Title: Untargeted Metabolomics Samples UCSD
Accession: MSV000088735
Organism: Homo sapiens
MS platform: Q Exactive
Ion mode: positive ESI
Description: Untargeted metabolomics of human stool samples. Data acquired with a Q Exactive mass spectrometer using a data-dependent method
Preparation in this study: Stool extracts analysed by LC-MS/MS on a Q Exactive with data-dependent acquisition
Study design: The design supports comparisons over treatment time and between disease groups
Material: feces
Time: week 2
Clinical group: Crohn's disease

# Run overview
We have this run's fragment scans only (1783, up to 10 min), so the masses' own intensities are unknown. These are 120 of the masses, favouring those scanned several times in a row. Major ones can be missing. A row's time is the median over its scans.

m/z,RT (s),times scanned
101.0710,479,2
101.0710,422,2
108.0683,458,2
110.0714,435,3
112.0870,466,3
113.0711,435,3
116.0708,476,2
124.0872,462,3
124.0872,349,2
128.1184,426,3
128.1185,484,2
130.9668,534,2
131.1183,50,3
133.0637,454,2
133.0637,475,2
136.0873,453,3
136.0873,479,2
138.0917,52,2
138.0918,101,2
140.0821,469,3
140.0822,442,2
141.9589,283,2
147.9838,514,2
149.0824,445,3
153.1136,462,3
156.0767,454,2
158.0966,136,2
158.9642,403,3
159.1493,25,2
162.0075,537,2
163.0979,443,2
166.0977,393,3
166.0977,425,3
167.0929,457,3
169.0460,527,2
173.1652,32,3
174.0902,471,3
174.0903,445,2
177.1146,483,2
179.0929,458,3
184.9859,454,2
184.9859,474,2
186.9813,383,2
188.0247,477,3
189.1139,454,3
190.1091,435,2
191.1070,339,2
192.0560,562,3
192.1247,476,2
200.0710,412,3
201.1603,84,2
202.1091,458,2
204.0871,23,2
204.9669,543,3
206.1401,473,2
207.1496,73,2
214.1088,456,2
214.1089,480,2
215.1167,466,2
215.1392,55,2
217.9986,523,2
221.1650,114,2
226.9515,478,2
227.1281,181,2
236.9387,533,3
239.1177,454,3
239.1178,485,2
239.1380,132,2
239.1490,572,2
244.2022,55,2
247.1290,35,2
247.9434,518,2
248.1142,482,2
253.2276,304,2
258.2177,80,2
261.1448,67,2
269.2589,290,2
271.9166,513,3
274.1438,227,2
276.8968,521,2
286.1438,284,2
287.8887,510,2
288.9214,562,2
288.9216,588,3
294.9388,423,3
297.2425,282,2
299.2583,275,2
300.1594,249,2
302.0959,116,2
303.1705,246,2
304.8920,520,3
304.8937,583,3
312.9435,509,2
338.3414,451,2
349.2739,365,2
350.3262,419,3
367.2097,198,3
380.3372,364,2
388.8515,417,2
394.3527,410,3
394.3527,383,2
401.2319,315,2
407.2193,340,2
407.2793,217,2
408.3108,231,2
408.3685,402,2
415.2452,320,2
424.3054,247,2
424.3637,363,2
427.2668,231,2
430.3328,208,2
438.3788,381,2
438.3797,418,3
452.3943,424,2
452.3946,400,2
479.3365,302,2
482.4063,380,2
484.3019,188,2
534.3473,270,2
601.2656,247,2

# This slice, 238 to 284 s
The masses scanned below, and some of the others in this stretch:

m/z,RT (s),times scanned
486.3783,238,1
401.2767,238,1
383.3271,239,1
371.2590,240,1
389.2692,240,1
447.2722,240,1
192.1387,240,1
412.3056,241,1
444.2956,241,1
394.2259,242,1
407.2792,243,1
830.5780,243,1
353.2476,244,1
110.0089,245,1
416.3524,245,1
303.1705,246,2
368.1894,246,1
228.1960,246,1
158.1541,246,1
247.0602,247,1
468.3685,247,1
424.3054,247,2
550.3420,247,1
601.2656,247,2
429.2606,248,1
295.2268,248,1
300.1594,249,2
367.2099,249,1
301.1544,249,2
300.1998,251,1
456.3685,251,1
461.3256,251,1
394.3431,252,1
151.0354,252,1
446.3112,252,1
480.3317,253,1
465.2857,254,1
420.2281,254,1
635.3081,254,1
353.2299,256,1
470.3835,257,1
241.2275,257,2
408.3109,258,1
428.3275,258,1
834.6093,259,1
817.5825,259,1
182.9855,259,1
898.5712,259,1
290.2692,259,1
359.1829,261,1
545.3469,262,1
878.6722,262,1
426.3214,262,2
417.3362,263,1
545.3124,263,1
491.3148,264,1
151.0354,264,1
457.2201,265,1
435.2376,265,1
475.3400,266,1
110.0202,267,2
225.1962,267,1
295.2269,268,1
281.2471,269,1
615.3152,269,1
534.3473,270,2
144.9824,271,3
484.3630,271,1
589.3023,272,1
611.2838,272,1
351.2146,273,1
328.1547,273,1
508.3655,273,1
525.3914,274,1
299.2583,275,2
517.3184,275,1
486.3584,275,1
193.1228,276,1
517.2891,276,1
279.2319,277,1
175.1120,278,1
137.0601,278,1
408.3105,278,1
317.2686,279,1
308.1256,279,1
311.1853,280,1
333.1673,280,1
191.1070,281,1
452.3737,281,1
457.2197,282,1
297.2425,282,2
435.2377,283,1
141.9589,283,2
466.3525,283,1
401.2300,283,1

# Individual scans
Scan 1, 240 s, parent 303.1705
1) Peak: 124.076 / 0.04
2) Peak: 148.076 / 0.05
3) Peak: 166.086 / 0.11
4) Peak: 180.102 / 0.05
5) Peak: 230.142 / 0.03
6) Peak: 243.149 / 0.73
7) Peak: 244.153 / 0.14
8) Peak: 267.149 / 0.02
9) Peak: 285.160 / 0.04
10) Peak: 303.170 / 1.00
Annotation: Fragments: 243.149 C15H19N2O+, 166.086 C9H12NO2+, 148.076 C9H10NO+. [M+H]+ of C17H22N2O3; a weak lead is CCC1=C(C)C(=O)NC1=Cc1[nH]c(C)c(CCC(=O)O)c1C or something close to it. Likely class: Tetrapyrroles and derivatives.
Structure candidates for C17H22N2O3 [M+H]+, most likely first: CCC1=C(C)C(=O)NC1=Cc1[nH]c(C)c(CCC(=O)O)c1C (0.29); CCC1=C(CC)C(=Cc2[nH]cc(CCC(=O)O)c2C)NC1=O (0.05); CCC1=C(C)C(=O)NC1=Cc1cc(C)c(CCCC(=O)O)[nH]1 (0.04); none of these (0.62)

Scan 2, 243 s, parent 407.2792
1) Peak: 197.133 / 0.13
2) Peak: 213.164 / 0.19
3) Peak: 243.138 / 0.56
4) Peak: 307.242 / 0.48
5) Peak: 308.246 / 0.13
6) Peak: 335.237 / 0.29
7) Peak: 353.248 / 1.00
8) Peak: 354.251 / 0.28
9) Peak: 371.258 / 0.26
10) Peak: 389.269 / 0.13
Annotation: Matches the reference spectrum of 3-alpha-7-beta-12-keto. Formula C24H38O5, ion [M+H]+, structure CC12C(=O)CC3C(C(O)CC4CC(O)CCC43C)C1CCC2C(C)CCC(=O)O. (Lipids and lipid-like molecules > Steroids and steroid derivatives)

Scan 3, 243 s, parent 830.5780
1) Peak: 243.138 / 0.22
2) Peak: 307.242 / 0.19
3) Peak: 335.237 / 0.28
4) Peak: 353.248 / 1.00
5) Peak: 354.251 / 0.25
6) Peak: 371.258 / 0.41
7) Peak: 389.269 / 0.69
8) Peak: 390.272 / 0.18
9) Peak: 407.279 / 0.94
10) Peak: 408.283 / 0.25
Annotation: Elutes with scan 2, and together they fit one molecule, C24H38O5, as [M+H]+ there and [2M+NH4]+ here. Likely 3-alpha-7-beta-12-keto, CC(CCC(=O)O)C1CCC2C3C(O)CC4CC(O)CCC4(C)C3CC(=O)C12C or a close isomer (C24H38O5, [2M+NH4]+). Likely class: Steroids and steroid derivatives. Another ion of the same compound would help confirm this.

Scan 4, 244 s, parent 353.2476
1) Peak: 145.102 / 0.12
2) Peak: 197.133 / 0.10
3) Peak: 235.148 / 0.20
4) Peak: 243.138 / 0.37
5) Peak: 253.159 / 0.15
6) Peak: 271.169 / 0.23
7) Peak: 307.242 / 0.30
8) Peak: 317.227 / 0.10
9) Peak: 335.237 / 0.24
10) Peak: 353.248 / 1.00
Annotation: Assigned ions: 335.237 C24H31O+, 307.242 C23H31+, 271.169 C18H23O2+, 243.138 C16H19O2+. The ion is C24H33O2+. Likely class: Steroids and steroid derivatives. May be an in-source fragment.

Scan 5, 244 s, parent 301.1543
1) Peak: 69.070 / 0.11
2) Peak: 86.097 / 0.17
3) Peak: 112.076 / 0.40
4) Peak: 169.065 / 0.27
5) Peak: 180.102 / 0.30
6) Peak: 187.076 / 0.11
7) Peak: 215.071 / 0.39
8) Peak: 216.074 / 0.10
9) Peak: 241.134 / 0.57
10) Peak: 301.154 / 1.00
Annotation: C17H21N2O3+; most likely C17H20N2O3 as [M+H]+. No structure assigned. A better scan would help confirm this.
Structure candidates for C17H20N2O3 [M+H]+, most likely first: C=CC1=C(C)C(=O)NC1=Cc1[nH]c(C)c(CCC(=O)O)c1C (0.22); C=CC1=C(C)C(=Cc2[nH]c(C)c(CCC(=O)O)c2C)NC1=O (0.09); none of these (0.69)

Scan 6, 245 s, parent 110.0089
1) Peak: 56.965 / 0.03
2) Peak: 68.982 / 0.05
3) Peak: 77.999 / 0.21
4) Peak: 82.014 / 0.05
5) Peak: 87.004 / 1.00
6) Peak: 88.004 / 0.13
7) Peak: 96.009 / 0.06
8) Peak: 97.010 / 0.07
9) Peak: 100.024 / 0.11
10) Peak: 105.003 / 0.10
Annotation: Reads as magnesium adduct ion (MgC3H4NO2+).

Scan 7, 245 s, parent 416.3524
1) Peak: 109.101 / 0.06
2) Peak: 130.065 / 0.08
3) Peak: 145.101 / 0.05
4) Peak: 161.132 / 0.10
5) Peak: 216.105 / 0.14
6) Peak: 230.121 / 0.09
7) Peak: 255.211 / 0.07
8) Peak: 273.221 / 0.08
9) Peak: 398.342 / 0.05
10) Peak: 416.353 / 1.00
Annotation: Assigned product ions: 273.221 C19H29O+, 255.211 C19H27+, 161.132 C12H17+, 145.101 C11H13+, 130.065 C9H8N+, 109.101 C8H13+. The ion is C27H46NO2+.

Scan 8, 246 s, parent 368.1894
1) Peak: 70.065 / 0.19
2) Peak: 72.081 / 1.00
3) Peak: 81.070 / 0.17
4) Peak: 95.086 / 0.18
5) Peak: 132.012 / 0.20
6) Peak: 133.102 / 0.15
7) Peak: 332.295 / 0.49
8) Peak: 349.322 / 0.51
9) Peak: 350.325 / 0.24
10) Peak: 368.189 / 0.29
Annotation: C19H30NO4S+; most likely C19H29NO4S as [M+H]+. No structure assigned. A better scan would help confirm this.

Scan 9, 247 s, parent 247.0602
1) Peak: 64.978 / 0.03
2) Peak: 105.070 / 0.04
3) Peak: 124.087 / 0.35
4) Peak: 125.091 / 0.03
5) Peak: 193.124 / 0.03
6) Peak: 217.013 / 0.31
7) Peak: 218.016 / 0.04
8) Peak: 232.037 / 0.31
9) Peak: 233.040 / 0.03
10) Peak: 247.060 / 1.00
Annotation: By mass alone: 124.087 C6H10N3+, 105.070 C8H9+.

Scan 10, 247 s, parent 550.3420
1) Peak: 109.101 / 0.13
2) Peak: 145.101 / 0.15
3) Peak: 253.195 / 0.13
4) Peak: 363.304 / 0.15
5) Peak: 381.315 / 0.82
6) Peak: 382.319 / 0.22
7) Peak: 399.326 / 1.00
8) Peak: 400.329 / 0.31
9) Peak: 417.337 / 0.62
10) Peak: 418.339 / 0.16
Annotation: Fragment formulas: 253.195 C19H25+, 145.101 C11H13+, 109.101 C8H13+. The ion is C27H52NO8S+.

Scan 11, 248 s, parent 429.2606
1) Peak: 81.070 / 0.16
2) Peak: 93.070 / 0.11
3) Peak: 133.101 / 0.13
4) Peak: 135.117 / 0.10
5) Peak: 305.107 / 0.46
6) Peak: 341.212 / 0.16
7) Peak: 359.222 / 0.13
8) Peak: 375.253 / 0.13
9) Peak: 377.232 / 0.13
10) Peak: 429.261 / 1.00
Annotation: Comes out with scan 2, and the two masses fit one molecule, C24H38O5, as [M+H]+ there and [M+Na]+ here. The ion is then C24H38NaO5+.

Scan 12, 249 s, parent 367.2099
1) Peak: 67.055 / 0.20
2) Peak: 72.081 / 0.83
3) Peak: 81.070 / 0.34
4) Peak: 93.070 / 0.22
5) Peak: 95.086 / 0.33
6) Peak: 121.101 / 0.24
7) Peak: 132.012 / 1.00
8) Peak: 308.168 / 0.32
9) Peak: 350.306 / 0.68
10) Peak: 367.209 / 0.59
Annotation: By mass alone: 121.101 C9H13+, 95.086 C7H11+, 93.070 C7H9+, 81.070 C6H9+, 72.081 C4H10N+.

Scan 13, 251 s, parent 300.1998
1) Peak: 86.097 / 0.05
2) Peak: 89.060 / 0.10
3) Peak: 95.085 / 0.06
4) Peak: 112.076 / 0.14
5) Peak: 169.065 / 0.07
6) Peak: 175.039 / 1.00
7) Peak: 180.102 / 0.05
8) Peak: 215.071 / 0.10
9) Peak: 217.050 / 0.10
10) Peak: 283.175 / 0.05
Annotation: The ion is C16H30NO2S+. A better scan would help confirm this. Much of the strong signal is not assigned to this ion.

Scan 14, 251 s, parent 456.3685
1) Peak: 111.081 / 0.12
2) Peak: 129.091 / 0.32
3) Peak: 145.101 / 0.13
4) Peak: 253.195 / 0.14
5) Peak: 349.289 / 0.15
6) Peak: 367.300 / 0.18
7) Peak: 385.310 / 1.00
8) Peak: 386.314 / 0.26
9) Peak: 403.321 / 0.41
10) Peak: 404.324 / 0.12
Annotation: [M+NH4]+ of C26H46O5; a weak lead is CC(O)C(O)CCC(C)C1CCC2C3C(O)CC4CC(O)CCC4(C)C3CC(O)C12C or something close to it. Likely class: Steroids and steroid derivatives.
Structure candidates for C26H46O5 [M+NH4]+, most likely first: CC(O)C(O)CCC(C)C1CCC2C3C(O)CC4CC(O)CCC4(C)C3CC(O)C12C (0.22); CC(CCC(O)CCO)C1CCC2C3C(O)CC4CC(O)CCC4(C)C3CC(O)C12C (0.13); none of these (0.65)

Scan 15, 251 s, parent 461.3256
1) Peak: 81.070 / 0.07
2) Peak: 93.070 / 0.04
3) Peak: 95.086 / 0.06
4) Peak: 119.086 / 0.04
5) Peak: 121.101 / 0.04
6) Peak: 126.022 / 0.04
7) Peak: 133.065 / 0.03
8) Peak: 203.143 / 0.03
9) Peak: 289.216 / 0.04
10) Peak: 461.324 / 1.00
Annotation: Elutes with scan 14, and the two masses fit one molecule, C26H46O5, as [M+NH4]+ there and [M+Na]+ here. Going by this scan only: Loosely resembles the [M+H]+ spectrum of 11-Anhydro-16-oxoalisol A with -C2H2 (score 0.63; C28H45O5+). Formula candidates: C28H45O5+ 0.64. By mass alone: 121.101 C9H13+, 119.086 C9H11+, 95.086 C7H11+, 93.070 C7H9+, 81.070 C6H9+.

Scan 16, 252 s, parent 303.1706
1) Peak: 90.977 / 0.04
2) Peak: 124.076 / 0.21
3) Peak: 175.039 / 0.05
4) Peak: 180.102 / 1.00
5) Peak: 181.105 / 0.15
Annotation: Tentative composition C17H23N2O3+.

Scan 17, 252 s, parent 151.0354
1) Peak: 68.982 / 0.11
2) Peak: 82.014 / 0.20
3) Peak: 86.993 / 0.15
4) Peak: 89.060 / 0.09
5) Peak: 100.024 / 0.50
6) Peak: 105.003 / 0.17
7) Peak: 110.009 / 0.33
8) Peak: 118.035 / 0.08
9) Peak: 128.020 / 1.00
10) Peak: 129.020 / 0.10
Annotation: Reads as magnesium adduct ion (MgC5H7N2O2+).

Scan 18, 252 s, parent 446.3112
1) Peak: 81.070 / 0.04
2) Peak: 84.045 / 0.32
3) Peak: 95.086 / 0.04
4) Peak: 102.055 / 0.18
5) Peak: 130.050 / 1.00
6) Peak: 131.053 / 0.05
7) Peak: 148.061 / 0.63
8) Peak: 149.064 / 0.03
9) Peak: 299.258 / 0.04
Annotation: C23H44NO7+; most likely C23H43NO7 as [M+H]+. No structure assigned. Likely class: Carboxylic acids and derivatives.
Structure candidates for C23H43NO7 [M+H]+, most likely first: CCCCCCCCC(O)C(O)CCCCCCCC(=O)NC(CCC(=O)O)C(=O)O (in silico) (0.06); O=C(O)CCC(NC(=O)CC(O)CCCCCCCCCCCCCCCO)C(=O)O (in silico) (0.05); CCCCCC(OC(=O)CCC(N)C(=O)O)C(O)CCCCCCCCCCC(=O)O (0.05); none of these (0.84)

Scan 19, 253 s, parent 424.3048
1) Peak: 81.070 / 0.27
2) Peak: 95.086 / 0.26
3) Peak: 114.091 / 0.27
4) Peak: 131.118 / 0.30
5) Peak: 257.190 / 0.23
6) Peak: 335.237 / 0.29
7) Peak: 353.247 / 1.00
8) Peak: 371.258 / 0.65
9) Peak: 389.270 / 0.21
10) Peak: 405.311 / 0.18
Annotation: Comes out with scan 2, and together they fit one molecule, C24H38O5, as [M+H]+ there and [M+NH4]+ here. The ion is then C24H42NO5+.

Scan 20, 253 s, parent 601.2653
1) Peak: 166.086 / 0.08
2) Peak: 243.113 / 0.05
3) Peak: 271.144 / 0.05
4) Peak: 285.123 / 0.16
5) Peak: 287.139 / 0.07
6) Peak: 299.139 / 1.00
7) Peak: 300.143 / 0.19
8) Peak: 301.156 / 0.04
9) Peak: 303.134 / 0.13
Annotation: Peaks explained: 303.134 C16H19N2O4+, 299.139 C17H19N2O3+, 285.123 C16H17N2O3+, 166.086 C9H12NO2+. The ion is C33H37N4O7+. Likely class: Tetrapyrroles and derivatives.

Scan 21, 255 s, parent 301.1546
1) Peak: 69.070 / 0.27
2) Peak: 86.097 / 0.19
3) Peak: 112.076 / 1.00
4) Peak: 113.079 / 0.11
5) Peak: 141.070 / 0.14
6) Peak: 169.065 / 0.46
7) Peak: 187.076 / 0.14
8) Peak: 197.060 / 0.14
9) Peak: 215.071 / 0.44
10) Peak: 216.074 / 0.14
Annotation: Tentative composition C17H21N2O3+. A better scan would help confirm this.

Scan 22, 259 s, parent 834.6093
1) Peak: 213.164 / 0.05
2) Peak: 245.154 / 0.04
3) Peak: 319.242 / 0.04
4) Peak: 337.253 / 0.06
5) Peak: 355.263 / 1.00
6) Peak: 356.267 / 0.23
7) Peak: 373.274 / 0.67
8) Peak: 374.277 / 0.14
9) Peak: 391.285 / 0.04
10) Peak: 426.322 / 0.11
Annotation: Fragment formulas: 426.322 C24H44NO5+, 373.274 C24H37O3+, 355.263 C24H35O2+, 337.253 C24H33O+. The ion is C48H84NO10+.

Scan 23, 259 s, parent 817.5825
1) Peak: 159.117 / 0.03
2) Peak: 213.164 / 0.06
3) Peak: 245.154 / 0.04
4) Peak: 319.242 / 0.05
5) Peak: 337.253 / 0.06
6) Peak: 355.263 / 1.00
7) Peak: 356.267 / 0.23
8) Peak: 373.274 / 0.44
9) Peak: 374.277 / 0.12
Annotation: The ion is C48H81O10+. Likely class: Steroids and steroid derivatives.

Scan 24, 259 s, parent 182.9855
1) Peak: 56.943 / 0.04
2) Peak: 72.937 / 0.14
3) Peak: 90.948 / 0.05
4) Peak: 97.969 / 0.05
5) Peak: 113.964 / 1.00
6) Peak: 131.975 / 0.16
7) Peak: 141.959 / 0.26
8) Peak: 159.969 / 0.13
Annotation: Reads as inorganic or metal-containing ion.

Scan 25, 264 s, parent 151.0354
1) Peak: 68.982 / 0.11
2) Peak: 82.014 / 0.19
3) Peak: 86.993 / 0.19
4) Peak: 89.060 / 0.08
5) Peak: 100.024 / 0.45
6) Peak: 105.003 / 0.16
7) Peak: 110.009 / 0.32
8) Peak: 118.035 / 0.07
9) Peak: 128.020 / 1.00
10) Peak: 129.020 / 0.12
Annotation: Reads as magnesium adduct ion (MgC5H7N2O2+).

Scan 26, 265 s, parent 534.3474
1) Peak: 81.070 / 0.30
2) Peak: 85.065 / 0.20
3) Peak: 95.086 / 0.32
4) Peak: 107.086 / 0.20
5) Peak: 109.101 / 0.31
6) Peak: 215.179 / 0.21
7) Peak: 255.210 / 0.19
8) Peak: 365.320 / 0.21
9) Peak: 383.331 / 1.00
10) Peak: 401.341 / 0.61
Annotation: Tentative composition C27H52NO7S+.

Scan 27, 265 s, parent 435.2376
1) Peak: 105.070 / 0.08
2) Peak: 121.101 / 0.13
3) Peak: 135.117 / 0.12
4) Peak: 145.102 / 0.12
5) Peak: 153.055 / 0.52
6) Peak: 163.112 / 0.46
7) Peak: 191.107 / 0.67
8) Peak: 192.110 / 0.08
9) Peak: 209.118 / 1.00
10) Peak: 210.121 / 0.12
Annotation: By mass alone: 163.112 C11H15O+, 153.055 C8H9O3+, 145.102 C11H13+, 135.117 C10H15+, 121.101 C9H13+.

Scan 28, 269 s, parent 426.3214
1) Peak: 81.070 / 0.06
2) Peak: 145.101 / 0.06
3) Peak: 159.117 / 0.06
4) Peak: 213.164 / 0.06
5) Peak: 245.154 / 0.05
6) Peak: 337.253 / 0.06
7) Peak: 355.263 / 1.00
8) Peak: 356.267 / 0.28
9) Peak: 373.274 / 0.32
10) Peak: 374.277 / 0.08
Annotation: Level 2: cholic acid | C24H40O5 | [M+NH4]+ | CC(CCC(=O)O)C1CCC2C3C(O)CC4CC(O)CCC4(C)C3CC(O)C12C A positional isomer or stereoisomer could give the same spectrum. Belongs to Lipids and lipid-like molecules / Steroids and steroid derivatives.

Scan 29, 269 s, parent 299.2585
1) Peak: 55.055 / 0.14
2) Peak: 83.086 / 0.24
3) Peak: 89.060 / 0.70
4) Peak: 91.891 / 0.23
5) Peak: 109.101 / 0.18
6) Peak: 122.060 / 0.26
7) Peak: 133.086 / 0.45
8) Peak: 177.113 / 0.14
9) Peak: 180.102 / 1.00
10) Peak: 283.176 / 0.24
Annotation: Tentative composition C18H35O3+.
Structure candidates for C18H34O3 [M+H]+, most likely first: FA 18:1+1O, CCCCCCCCC1OC1CCCCCCCC(=O)O (0.26); methyl 2-tetradecyloxirane-2-carboxylate, CCCCCCCCCCCCCCC1(C(=O)OC)CO1 (0.09); none of these (0.65)

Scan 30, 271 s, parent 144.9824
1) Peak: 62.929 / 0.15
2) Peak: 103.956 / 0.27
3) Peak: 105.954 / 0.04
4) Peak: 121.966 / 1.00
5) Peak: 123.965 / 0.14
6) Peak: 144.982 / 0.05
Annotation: Reads as inorganic or metal-containing ion.

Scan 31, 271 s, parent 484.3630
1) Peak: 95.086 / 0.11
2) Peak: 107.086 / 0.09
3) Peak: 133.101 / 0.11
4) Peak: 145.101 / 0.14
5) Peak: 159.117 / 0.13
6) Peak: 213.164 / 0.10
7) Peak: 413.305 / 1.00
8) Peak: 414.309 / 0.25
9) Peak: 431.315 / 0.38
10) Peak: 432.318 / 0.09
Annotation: Fragment formulas: 431.315 C27H43O4+, 413.305 C27H41O3+, 145.101 C11H13+. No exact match. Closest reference: trihydroxycholestanoic acid, CC(CCCC(C)C1CCC2C3C(O)CC4CC(O)CCC4(C)C3CC(O)C12C)C(=O)O ([M+NH4]+ 468.3684), shifted by +15.9949 (+O). Likely C27H46O6, observed as [M+NH4]+. Suggests an extra oxygen (hydroxylated or oxidized form). The formula is firmer than the structure.

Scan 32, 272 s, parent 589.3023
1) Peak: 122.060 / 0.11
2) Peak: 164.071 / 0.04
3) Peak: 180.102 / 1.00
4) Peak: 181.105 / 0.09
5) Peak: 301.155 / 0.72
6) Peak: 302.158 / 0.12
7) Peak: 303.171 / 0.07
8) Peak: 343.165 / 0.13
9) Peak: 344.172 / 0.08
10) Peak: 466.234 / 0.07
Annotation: Fragment formulas: 466.234 C26H32N3O5+, 343.165 C19H23N2O4+, 303.171 C17H23N2O3+, 301.155 C17H21N2O3+, 180.102 C10H14NO2+, 122.060 C7H8NO+. C33H41N4O6+; most likely C33H40N4O6 as [M+H]+. No structure assigned. Likely class: Tetrapyrroles and derivatives.
Structure candidates for C33H40N4O6 [M+H]+, most likely first: C=CC1=C(C)C(Cc2[nH]c(Cc3[nH]c(CC4NC(=O)C(C)=C4C=C)c(C)c3CCC(=O)O)c(CCC(=O)O)c2C)NC1=O (0.40); C=CC1=C(C)C(Cc2[nH]c(Cc3[nH]c(CC4NC(=O)C(C=C)=C4C)c(C)c3CCC(=O)O)c(CCC(=O)O)c2C)NC1=O (in silico) (0.03); none of these (0.57)

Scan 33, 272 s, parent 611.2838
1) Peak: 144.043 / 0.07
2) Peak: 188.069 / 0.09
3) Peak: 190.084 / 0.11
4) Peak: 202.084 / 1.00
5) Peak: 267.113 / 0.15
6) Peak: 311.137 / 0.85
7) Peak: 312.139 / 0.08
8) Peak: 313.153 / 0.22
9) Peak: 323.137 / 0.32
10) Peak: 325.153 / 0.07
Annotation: Comes out with scan 32, and together they fit one molecule, C33H40N4O6, as [M+H]+ there and [M+Na]+ here. That would make the ion C33H40N4NaO6+.
Structure candidates for C33H40N4O6 [M+Na]+, most likely first: C=CC1=C(C)C(Cc2[nH]c(Cc3[nH]c(CC4NC(=O)C(C)=C4C=C)c(C)c3CCC(=O)O)c(CCC(=O)O)c2C)NC1=O (0.48); C=CC1=C(C)C(Cc2[nH]c(Cc3[nH]c(CC4NC(=O)C(C=C)=C4C)c(C)c3CCC(=O)O)c(CCC(=O)O)c2C)NC1=O (in silico) (0.07); none of these (0.45)

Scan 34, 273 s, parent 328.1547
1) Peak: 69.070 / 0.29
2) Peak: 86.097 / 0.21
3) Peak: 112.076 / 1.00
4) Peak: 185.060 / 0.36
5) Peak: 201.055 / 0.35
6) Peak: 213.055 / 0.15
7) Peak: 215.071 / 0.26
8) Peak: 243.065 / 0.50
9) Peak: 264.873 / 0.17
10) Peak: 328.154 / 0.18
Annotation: C19H22NO4+; most likely C19H21NO4 as [M+H]+. No structure assigned. Likely class: Benzodioxoles.

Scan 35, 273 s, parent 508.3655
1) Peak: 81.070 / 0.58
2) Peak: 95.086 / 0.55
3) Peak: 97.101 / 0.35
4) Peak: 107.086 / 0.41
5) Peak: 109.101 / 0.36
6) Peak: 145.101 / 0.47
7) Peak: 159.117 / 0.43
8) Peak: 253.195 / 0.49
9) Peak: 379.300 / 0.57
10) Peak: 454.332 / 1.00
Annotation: Level 3: related to the [M+H]+ ion of a known compound, CC(CCCNCC(=O)O)C1CCC2C3C(O)CC4CC(O)CCC4(C)C3CC(O)C12C, with +C3H4O (+56.0262 Da). Ion C29H50NO6+, neutral C29H49NO6. The link is tentative.

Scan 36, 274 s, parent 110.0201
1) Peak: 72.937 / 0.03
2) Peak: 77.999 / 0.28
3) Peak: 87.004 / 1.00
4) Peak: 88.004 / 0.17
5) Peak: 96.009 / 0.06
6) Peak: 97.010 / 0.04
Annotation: Reads as inorganic or metal-containing ion. A better scan would help confirm this.

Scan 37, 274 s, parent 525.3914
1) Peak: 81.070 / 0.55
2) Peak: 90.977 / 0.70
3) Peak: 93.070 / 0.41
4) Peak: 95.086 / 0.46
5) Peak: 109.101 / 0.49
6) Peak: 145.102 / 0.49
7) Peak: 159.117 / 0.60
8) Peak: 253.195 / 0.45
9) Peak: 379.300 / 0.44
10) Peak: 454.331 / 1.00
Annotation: Comes out with scan 35, and together they fit one molecule, C29H49NO6, as [M+H]+ there and [M+NH4]+ here. That would make the ion C29H53N2O6+.

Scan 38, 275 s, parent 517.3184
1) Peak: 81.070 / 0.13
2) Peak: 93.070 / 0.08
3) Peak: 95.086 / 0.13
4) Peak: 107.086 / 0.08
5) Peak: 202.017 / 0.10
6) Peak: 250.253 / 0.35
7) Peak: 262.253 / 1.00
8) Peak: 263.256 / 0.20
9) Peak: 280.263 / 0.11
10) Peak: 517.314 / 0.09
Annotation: Tentative composition C27H49O7S+. Another ion of the same compound would help confirm this. Much of the strong signal is not assigned to this ion.

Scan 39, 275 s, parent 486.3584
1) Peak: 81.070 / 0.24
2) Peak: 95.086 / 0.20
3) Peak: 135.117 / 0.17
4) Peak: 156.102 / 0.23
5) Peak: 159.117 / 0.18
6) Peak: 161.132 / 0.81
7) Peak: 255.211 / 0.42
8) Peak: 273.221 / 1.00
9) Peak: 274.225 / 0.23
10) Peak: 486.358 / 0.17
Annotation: The ion is C30H48NO4+. Likely class: Steroids and steroid derivatives.

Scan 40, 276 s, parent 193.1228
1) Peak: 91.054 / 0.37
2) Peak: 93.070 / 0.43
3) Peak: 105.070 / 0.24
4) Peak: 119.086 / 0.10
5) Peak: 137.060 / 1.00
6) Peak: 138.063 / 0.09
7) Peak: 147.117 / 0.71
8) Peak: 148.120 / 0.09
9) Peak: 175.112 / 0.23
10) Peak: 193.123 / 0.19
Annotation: Assigned ions: 147.117 C11H15+, 137.060 C8H9O2+. The ion is C12H17O2+.

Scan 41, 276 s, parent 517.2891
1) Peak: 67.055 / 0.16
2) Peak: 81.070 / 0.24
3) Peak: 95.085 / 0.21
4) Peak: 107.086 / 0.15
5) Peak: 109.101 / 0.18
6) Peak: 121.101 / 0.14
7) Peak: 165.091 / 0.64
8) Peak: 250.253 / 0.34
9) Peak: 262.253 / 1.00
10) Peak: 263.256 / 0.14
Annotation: Formula candidates: C32H41N2O2S+ 0.23; C26H42N2NaO7+ 0.11. By mass alone: 109.101 C8H13+, 107.086 C8H11+, 95.085 C7H11+, 81.070 C6H9+, 67.055 C5H7+.

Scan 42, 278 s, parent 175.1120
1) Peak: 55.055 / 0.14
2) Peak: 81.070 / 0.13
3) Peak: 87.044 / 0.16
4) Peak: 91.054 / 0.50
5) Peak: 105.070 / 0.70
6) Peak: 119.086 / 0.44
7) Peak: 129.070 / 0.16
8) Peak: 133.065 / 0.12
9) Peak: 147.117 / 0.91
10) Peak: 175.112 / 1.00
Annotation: The ion is C12H15O+.

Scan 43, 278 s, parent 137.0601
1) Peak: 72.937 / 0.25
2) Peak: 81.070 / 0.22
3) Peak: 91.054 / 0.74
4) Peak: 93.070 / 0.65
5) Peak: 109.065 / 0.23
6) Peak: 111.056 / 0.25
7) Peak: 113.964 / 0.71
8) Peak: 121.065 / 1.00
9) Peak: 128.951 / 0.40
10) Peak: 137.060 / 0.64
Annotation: The ion is C8H9O2+. May be an in-source fragment.

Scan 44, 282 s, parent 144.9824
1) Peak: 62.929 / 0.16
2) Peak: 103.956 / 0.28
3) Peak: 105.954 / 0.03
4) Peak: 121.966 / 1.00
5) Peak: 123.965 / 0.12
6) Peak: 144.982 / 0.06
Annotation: Reads as inorganic or metal-containing ion.

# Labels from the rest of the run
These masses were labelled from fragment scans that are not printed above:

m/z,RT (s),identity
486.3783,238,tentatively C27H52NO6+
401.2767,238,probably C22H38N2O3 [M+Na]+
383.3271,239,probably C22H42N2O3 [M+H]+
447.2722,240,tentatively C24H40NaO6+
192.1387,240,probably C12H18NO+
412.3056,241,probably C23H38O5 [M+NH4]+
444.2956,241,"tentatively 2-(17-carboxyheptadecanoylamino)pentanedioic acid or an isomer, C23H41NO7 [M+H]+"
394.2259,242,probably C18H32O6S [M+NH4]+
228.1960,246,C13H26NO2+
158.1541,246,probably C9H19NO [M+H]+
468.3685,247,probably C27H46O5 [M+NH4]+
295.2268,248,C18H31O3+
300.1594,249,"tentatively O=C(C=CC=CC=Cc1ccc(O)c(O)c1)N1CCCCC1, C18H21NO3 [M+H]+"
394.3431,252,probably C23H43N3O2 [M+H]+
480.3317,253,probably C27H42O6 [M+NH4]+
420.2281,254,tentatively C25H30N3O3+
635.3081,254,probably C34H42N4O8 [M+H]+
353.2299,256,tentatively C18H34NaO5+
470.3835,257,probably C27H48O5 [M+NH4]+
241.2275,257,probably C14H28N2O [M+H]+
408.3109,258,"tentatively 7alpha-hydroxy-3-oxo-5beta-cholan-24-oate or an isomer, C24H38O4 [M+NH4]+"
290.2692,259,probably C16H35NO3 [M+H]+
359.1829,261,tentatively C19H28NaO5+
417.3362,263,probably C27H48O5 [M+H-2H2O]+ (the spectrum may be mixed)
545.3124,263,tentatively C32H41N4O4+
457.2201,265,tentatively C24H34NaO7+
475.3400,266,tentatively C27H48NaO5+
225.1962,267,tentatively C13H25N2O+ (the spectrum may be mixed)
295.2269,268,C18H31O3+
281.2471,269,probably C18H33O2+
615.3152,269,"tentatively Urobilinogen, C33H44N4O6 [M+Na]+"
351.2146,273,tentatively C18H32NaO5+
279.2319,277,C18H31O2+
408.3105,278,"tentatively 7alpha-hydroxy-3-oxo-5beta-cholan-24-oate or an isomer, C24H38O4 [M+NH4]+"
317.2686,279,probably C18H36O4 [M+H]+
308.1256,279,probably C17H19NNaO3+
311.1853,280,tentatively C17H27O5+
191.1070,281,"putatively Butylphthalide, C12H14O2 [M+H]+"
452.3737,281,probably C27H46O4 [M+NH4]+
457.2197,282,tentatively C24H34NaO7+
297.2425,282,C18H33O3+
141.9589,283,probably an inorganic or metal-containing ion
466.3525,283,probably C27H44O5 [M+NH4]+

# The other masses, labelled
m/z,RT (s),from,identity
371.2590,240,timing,probably [M+H-2H2O]+ of the molecule that gives 407.2792 (putatively 3-alpha-7-beta-12-keto)
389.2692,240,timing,probably [M+H-H2O]+ of the molecule that gives 407.2792 (putatively 3-alpha-7-beta-12-keto)
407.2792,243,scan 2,"putatively 3-alpha-7-beta-12-keto, C24H38O5 [M+H]+"
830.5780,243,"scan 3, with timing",probably [2M+NH4]+ of the molecule that gives 407.2792 (putatively 3-alpha-7-beta-12-keto)
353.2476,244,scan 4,C24H33O2+
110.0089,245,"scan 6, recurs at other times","probably a magnesium adduct ion (perhaps background, or a peak's tail)"
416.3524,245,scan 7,C27H46NO2+
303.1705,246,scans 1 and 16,"tentatively CCC1=C(C)C(=O)NC1=Cc1[nH]c(C)c(CCC(=O)O)c1C or an isomer, C17H22N2O3 [M+H]+"
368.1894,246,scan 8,probably C19H29NO4S [M+H]+
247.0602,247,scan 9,unassigned
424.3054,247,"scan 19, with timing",probably [M+NH4]+ of the molecule that gives 407.2792 (putatively 3-alpha-7-beta-12-keto)
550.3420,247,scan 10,probably C27H52NO8S+
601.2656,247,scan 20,C33H37N4O7+
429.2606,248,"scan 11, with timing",probably [M+Na]+ of the molecule that gives 407.2792 (putatively 3-alpha-7-beta-12-keto)
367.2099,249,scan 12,unassigned
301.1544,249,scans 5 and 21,probably C17H20N2O3 [M+H]+
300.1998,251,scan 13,probably C16H30NO2S+ (the spectrum may be mixed)
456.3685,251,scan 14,"tentatively CC(O)C(O)CCC(C)C1CCC2C3C(O)CC4CC(O)CCC4(C)C3CC(O)C12C or an isomer, C26H46O5 [M+NH4]+"
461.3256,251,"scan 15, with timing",probably [M+Na]+ of the molecule that gives 456.3685 (C26H46O5)
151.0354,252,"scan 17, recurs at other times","probably a magnesium adduct ion (perhaps background, or a peak's tail)"
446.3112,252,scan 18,probably C23H43NO7 [M+H]+
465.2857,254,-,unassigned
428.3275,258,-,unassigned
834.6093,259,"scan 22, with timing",probably [2M+NH4]+ of the molecule that gives 426.3214 (putatively cholic acid)
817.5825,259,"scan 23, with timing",probably [2M+H]+ of the molecule that gives 426.3214 (putatively cholic acid)
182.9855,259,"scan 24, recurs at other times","probably an inorganic or metal-containing ion (perhaps background, or a peak's tail)"
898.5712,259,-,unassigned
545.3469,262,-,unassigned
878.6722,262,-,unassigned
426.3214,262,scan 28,"putatively cholic acid, C24H40O5 [M+NH4]+"
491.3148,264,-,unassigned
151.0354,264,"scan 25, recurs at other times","probably a magnesium adduct ion (perhaps background, or a peak's tail)"
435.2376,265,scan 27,unassigned
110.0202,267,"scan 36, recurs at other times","probably an inorganic or metal-containing ion (perhaps background, or a peak's tail)"
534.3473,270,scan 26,tentatively C27H52NO7S+
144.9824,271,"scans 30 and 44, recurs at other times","probably an inorganic or metal-containing ion (perhaps background, or a peak's tail)"
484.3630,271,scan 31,probably C27H46O6 [M+NH4]+
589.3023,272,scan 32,probably C33H40N4O6 [M+H]+
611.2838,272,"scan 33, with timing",probably [M+Na]+ of the molecule that gives 589.3023 (C33H40N4O6)
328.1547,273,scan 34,probably C19H21NO4 [M+H]+
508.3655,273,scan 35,probably C29H49NO6 [M+H]+
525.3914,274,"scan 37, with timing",probably [M+NH4]+ of the molecule that gives 508.3655 (C29H49NO6)
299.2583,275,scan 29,tentatively C18H35O3+
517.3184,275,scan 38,tentatively C27H49O7S+ (the spectrum may be mixed)
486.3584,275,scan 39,C30H48NO4+
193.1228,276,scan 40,C12H17O2+
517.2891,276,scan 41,unassigned
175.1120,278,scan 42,C12H15O+
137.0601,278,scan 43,probably C8H9O2+
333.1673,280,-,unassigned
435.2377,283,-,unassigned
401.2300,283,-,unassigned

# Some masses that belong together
- At 243 s, 6 masses probably come from one molecule, putatively 3-alpha-7-beta-12-keto (C24H38O5): 407.2792 [M+H]+, 429.2606 [M+Na]+, 424.3054 [M+NH4]+, 389.2692 [M+H-H2O]+, 371.2590 [M+H-2H2O]+ and 830.5780 [2M+NH4]+.
- At 251 s, 2 masses probably come from one molecule, tentatively CC(O)C(O)CCC(C)C1CCC2C3C(O)CC4CC(O)CCC4(C)C3CC(O)C12C or an isomer (C26H46O5): 456.3685 [M+NH4]+ and 461.3256 [M+Na]+.
- At 262 s, 3 masses probably come from one molecule, putatively cholic acid (C24H40O5): 426.3214 [M+NH4]+, 817.5825 [2M+H]+ and 834.6093 [2M+NH4]+.
- At 272 s, 2 masses probably come from one molecule, C33H40N4O6: 589.3023 [M+H]+ and 611.2838 [M+Na]+.
- At 273 s, 2 masses probably come from one molecule, C29H49NO6: 508.3655 [M+H]+ and 525.3914 [M+NH4]+.